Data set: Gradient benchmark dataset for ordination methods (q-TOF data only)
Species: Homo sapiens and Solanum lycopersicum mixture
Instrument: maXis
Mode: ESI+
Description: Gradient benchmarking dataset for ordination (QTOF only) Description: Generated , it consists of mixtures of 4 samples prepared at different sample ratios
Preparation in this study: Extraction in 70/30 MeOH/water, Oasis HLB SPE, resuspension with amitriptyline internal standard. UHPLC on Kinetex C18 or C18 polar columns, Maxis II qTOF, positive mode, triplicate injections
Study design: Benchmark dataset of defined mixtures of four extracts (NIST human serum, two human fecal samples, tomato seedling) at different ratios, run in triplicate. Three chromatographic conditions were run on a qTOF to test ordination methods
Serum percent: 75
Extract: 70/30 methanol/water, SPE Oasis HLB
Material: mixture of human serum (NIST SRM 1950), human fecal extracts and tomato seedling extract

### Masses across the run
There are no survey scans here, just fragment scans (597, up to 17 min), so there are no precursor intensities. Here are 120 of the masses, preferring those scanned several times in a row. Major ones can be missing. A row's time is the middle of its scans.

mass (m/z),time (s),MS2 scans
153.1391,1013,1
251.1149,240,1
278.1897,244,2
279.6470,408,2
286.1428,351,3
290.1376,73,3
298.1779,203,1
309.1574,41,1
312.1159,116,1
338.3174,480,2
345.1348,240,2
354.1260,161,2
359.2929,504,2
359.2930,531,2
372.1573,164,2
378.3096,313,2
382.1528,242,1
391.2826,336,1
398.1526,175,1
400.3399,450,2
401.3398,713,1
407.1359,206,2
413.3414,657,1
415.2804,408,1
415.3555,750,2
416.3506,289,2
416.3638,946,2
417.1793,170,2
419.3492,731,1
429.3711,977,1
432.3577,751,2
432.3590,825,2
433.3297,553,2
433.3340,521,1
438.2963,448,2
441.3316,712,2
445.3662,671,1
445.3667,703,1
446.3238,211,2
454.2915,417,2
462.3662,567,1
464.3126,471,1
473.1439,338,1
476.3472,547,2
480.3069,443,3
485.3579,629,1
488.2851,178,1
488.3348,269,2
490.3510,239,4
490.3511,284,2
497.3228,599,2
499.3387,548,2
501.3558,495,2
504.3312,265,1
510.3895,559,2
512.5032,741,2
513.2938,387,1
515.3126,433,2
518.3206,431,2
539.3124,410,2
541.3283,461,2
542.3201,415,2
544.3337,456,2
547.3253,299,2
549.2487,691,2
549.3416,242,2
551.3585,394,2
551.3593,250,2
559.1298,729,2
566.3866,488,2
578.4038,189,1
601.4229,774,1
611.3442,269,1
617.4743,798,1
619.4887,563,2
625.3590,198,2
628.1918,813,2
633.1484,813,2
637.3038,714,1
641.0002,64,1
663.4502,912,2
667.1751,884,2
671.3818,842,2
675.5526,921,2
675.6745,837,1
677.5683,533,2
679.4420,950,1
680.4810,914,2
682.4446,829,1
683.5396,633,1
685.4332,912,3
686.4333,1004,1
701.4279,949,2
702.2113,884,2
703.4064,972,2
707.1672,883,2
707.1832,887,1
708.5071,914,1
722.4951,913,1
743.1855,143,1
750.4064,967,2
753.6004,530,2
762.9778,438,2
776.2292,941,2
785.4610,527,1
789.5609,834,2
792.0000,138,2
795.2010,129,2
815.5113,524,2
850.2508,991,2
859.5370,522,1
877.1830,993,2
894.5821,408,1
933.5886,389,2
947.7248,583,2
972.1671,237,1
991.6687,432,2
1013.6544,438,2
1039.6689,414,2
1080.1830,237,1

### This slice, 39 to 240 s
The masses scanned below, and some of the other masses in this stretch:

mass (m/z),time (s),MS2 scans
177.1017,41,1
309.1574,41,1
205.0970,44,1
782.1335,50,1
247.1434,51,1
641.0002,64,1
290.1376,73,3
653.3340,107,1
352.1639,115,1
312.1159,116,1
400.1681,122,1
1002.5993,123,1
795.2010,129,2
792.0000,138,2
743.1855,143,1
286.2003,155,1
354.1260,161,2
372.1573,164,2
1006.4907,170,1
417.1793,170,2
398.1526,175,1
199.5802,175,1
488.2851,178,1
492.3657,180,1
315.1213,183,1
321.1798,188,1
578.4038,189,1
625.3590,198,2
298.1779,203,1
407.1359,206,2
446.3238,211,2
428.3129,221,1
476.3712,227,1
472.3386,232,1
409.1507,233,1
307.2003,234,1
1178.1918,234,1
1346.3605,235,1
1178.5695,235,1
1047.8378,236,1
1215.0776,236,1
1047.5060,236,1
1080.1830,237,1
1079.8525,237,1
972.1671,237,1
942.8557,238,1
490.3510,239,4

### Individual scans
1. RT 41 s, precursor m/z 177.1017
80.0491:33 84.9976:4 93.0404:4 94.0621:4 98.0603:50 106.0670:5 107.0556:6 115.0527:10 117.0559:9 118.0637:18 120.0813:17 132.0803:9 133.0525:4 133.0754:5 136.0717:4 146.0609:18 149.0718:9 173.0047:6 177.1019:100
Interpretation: Ion formula probably C10H13N2O+. The call may need more than this one scan.
Ranked candidates for C10H12N2O [M+H]+:
cotinine, CN1C(=O)CCC1c1cccnc1 0.54
not listed 0.46
Assigned peaks:
m/z 177.1019 C10H13N2O+ (precursor)
m/z 133.0754 C8H9N2+
m/z 132.0803 C9H10N+
m/z 120.0813 C8H10N+
m/z 98.0603 C5H8NO+
m/z 80.0491 C5H6N+

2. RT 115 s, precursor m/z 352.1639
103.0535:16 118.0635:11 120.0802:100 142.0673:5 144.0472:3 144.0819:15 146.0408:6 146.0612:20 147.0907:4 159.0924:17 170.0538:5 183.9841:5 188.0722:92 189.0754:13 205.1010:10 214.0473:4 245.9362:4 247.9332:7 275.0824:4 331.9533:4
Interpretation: The ion is C20H22N3O3+. This scan alone may not settle the call.

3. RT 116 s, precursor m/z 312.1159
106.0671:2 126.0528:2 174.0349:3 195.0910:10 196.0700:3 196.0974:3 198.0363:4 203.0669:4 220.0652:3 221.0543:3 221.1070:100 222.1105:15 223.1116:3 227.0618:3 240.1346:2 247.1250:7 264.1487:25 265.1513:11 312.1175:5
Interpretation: Likely 6-piperazin-1-ylbenzo[b][1,4]benzothiazepine 11-oxide, O=S1c2ccccc2N=C(N2CCNCC2)c2ccccc21 (C17H17N3OS, [M+H]+). Class: Benzothiazepines. This scan alone may not settle the call.
Ranked candidates for C17H17N3OS [M+H]+:
6-piperazin-1-ylbenzo[b][1,4]benzothiazepine 11-oxide, O=S1c2ccccc2N=C(N2CCNCC2)c2ccccc21 0.72
not listed 0.28
Assigned peaks:
m/z 312.1175 C17H18N3OS+ (precursor)
m/z 264.1487 C17H18N3+
m/z 221.1070 C15H13N2+
m/z 198.0363 C12H8NS+
m/z 195.0910 C13H11N2+

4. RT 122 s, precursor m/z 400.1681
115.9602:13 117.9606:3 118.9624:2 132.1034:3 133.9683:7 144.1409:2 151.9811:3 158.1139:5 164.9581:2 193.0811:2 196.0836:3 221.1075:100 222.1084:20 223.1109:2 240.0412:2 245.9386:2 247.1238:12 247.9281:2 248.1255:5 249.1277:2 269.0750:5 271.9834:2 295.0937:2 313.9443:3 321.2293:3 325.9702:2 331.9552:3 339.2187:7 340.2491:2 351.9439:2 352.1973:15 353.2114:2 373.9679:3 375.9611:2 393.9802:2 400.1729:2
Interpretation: Likely Quetiapine Sulfoxide, [O-][S+]1c2ccccc2N=C(N2CCN(CCOCCO)CC2)c2ccccc21 (C21H25N3O3S, [M+H]+). This scan alone may not settle the call.
Ranked candidates for C21H25N3O3S [M+H]+:
Quetiapine Sulfoxide, [O-][S+]1c2ccccc2N=C(N2CCN(CCOCCO)CC2)c2ccccc21 0.79
[O-][N+]1(CCOCCO)CCN(C2=Nc3ccccc3Sc3ccccc32)CC1 0.03
not listed 0.18
Assigned peaks:
m/z 400.1729 C21H26N3O3S+ (precursor)
m/z 269.0750 C15H13N2OS+
m/z 221.1075 C15H13N2+

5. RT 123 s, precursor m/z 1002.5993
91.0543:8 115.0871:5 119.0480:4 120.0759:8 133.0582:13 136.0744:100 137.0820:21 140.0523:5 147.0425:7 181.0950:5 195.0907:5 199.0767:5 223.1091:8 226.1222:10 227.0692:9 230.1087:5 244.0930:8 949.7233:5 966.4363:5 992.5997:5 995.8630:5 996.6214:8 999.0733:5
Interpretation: Fragments with one fitting formula: 137.0820 C6H9N4+, 91.0543 C7H7+. No confident formula. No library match.

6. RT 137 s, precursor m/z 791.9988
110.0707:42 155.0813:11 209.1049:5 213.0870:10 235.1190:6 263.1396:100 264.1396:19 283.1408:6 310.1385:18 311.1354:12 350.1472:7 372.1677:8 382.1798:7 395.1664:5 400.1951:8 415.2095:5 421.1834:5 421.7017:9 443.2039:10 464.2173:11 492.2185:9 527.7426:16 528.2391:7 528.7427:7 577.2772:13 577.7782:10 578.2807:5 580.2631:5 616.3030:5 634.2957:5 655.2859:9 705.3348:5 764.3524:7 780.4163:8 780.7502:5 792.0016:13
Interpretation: Fragments with one fitting formula: 155.0813 C7H11N2O2+, 110.0707 C5H8N3+. No confident formula. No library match.

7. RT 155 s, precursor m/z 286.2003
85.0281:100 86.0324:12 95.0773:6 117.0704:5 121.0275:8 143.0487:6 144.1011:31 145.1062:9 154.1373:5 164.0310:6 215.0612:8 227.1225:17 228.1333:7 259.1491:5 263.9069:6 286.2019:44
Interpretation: Ion formula probably C15H28NO4+. The call may need more than this one scan.
Assigned peaks:
m/z 286.2019 C15H28NO4+ (precursor)
m/z 144.1011 C7H14NO2+
m/z 143.0487 C10H7O+
m/z 121.0275 C7H5O2+
m/z 117.0704 C9H9+
m/z 85.0281 C4H5O2+

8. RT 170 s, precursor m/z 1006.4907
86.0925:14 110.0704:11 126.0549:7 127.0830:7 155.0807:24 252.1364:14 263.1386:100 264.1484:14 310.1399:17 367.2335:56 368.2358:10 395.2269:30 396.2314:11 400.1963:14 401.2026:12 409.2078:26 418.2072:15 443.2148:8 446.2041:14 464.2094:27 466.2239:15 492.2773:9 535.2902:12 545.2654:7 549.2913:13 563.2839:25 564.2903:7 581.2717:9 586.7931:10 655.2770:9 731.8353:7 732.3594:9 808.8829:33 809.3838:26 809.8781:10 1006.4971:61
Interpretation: Fragments with one fitting formula: 126.0549 C6H8NO2+, 110.0704 C5H8N3+. No confident formula. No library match.

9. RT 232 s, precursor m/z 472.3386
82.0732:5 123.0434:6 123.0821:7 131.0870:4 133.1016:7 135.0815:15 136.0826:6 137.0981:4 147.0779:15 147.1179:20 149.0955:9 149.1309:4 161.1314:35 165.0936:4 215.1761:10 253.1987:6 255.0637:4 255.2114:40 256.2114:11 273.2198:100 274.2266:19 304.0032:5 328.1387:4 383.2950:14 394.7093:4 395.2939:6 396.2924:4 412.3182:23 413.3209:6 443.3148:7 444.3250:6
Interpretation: The ion is C29H46NO4+. This scan alone may not settle the call.
Assigned peaks:
m/z 443.3148 C28H43O4+
m/z 395.2939 C27H39O2+
m/z 383.2950 C26H39O2+
m/z 273.2198 C19H29O+
m/z 255.2114 C19H27+
m/z 161.1314 C12H17+
m/z 149.0955 C10H13O+
m/z 133.1016 C10H13+
m/z 123.0434 C7H7O2+

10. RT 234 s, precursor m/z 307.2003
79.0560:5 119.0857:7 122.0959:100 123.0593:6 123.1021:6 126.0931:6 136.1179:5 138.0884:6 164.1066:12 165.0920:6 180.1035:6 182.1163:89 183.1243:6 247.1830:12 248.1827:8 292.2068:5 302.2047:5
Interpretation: Fragments with one fitting formula: 122.0959 C8H12N+, 119.0857 C9H11+. No confident formula. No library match.

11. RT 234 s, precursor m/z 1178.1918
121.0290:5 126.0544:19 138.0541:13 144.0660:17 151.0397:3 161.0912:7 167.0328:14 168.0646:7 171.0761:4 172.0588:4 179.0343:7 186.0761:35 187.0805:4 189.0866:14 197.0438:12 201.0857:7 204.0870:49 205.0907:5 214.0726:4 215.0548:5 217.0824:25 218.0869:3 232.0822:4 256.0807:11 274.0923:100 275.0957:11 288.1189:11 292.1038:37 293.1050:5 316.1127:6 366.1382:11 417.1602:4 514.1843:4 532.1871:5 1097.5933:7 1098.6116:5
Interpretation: Fragments with one fitting formula: 161.0912 C6H13N2O3+, 144.0660 C6H10NO3+. No confident formula. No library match.

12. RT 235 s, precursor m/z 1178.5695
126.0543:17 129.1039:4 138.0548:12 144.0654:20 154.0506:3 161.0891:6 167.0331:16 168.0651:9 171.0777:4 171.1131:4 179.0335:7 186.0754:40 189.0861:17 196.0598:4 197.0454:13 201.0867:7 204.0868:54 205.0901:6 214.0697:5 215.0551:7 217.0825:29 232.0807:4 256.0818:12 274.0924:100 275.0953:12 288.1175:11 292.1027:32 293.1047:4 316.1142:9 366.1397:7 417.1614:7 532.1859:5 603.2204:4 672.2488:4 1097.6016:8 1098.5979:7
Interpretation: Fragments with one fitting formula: 144.0654 C6H10NO3+, 138.0548 C7H8NO2+. No confident formula. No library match.

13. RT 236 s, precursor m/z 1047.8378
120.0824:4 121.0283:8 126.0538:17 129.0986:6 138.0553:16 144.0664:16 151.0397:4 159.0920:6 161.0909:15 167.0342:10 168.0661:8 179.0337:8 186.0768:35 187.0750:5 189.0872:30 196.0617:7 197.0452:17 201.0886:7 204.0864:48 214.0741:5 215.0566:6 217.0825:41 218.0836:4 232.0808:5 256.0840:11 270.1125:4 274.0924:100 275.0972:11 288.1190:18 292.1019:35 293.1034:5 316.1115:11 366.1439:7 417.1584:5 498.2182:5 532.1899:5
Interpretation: Fragments with one fitting formula: 159.0920 C10H11N2+, 138.0553 C7H8NO2+. No confident formula. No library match.

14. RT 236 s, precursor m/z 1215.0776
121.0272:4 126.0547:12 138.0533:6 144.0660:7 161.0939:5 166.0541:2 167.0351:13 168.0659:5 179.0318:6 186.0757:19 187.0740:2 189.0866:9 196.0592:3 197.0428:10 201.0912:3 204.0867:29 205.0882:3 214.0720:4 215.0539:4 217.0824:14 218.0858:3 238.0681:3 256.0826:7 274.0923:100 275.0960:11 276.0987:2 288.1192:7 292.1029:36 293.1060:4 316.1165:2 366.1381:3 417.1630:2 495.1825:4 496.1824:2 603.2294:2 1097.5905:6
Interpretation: Fragments with one fitting formula: 144.0660 C6H10NO3+, 126.0547 C6H8NO2+. No confident formula. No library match.

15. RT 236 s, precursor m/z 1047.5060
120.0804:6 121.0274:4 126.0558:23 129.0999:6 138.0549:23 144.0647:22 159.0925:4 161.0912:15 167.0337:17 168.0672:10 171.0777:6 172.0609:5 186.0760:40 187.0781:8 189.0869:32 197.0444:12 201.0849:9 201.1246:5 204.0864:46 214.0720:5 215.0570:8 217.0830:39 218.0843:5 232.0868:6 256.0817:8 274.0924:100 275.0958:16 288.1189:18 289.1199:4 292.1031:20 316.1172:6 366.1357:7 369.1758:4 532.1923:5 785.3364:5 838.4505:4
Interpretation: Ion formula probably C58H67N10O9+.
Assigned peaks:
m/z 232.0868 C15H10N3+
m/z 217.0830 C9H9N6O+
m/z 214.0720 C10H8N5O+
m/z 204.0864 C8H14NO5+
m/z 197.0444 C9H9O5+
m/z 189.0869 C7H13N2O4+
m/z 186.0760 C8H12NO4+
m/z 167.0337 C8H7O4+
m/z 161.0912 C6H13N2O3+
m/z 144.0647 C6H10NO3+
m/z 138.0549 C7H8NO2+
m/z 121.0274 C7H5O2+
m/z 120.0804 C8H10N+

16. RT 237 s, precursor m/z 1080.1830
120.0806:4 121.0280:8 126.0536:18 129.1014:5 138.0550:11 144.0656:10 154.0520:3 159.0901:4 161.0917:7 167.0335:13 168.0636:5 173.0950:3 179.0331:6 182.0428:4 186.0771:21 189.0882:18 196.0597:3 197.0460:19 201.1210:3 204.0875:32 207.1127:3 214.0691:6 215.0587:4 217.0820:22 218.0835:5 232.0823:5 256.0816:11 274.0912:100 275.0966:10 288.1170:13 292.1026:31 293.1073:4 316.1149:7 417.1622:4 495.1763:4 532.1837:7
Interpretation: Fragments with one fitting formula: 161.0917 C6H13N2O3+, 144.0656 C6H10NO3+, 138.0550 C7H8NO2+. No confident formula. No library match.

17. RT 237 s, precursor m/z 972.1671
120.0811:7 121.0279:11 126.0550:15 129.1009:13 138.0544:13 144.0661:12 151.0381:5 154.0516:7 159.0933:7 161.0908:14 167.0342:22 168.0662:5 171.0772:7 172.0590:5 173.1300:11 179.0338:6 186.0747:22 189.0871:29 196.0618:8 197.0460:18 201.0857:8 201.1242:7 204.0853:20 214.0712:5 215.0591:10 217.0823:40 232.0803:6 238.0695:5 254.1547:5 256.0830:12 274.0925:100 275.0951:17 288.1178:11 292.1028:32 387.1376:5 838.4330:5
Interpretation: Fragments with one fitting formula: 144.0661 C6H10NO3+, 126.0550 C6H8NO2+, 120.0811 C8H10N+. No confident formula. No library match.

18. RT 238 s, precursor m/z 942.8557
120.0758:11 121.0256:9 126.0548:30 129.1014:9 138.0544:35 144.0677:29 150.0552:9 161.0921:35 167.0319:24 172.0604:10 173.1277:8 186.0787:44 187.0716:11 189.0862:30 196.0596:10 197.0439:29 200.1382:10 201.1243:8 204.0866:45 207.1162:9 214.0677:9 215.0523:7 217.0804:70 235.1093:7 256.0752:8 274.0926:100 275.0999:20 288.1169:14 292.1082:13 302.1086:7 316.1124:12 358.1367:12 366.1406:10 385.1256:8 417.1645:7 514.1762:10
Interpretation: Fragments with one fitting formula: 161.0921 C6H13N2O3+, 126.0548 C6H8NO2+. No confident formula. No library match.

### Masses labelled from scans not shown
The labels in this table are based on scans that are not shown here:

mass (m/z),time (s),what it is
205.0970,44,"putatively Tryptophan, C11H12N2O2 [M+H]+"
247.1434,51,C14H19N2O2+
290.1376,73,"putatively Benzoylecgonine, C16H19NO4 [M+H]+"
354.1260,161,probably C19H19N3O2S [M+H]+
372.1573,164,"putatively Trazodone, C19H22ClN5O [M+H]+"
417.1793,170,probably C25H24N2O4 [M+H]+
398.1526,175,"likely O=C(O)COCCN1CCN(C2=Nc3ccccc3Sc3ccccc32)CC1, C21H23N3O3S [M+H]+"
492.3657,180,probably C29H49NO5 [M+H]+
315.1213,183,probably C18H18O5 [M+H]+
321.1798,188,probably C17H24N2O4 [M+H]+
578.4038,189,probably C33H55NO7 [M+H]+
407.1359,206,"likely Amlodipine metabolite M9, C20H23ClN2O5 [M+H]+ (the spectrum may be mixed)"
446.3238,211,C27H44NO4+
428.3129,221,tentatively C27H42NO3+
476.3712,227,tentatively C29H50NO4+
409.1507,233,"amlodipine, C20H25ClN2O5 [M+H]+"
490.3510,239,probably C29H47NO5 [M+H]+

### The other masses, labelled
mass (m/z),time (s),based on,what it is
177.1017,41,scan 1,tentatively C10H13N2O+
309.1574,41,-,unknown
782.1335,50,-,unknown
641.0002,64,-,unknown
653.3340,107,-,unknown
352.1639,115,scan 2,probably C20H22N3O3+
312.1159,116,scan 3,"likely 6-piperazin-1-ylbenzo[b][1,4]benzothiazepine 11-oxide, C17H17N3OS [M+H]+"
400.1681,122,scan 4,"likely Quetiapine Sulfoxide, C21H25N3O3S [M+H]+"
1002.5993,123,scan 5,unknown
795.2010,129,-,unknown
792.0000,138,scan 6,unknown
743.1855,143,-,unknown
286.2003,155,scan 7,tentatively C15H28NO4+
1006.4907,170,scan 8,unknown
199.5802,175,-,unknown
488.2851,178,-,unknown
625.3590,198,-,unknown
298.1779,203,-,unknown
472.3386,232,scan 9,probably C29H46NO4+
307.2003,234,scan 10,unknown
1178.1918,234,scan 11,unknown
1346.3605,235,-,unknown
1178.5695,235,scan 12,unknown
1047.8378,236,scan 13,unknown
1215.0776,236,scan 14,unknown
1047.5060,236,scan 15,tentatively C58H67N10O9+
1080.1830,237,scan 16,unknown
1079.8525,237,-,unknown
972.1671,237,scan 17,unknown
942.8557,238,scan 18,unknown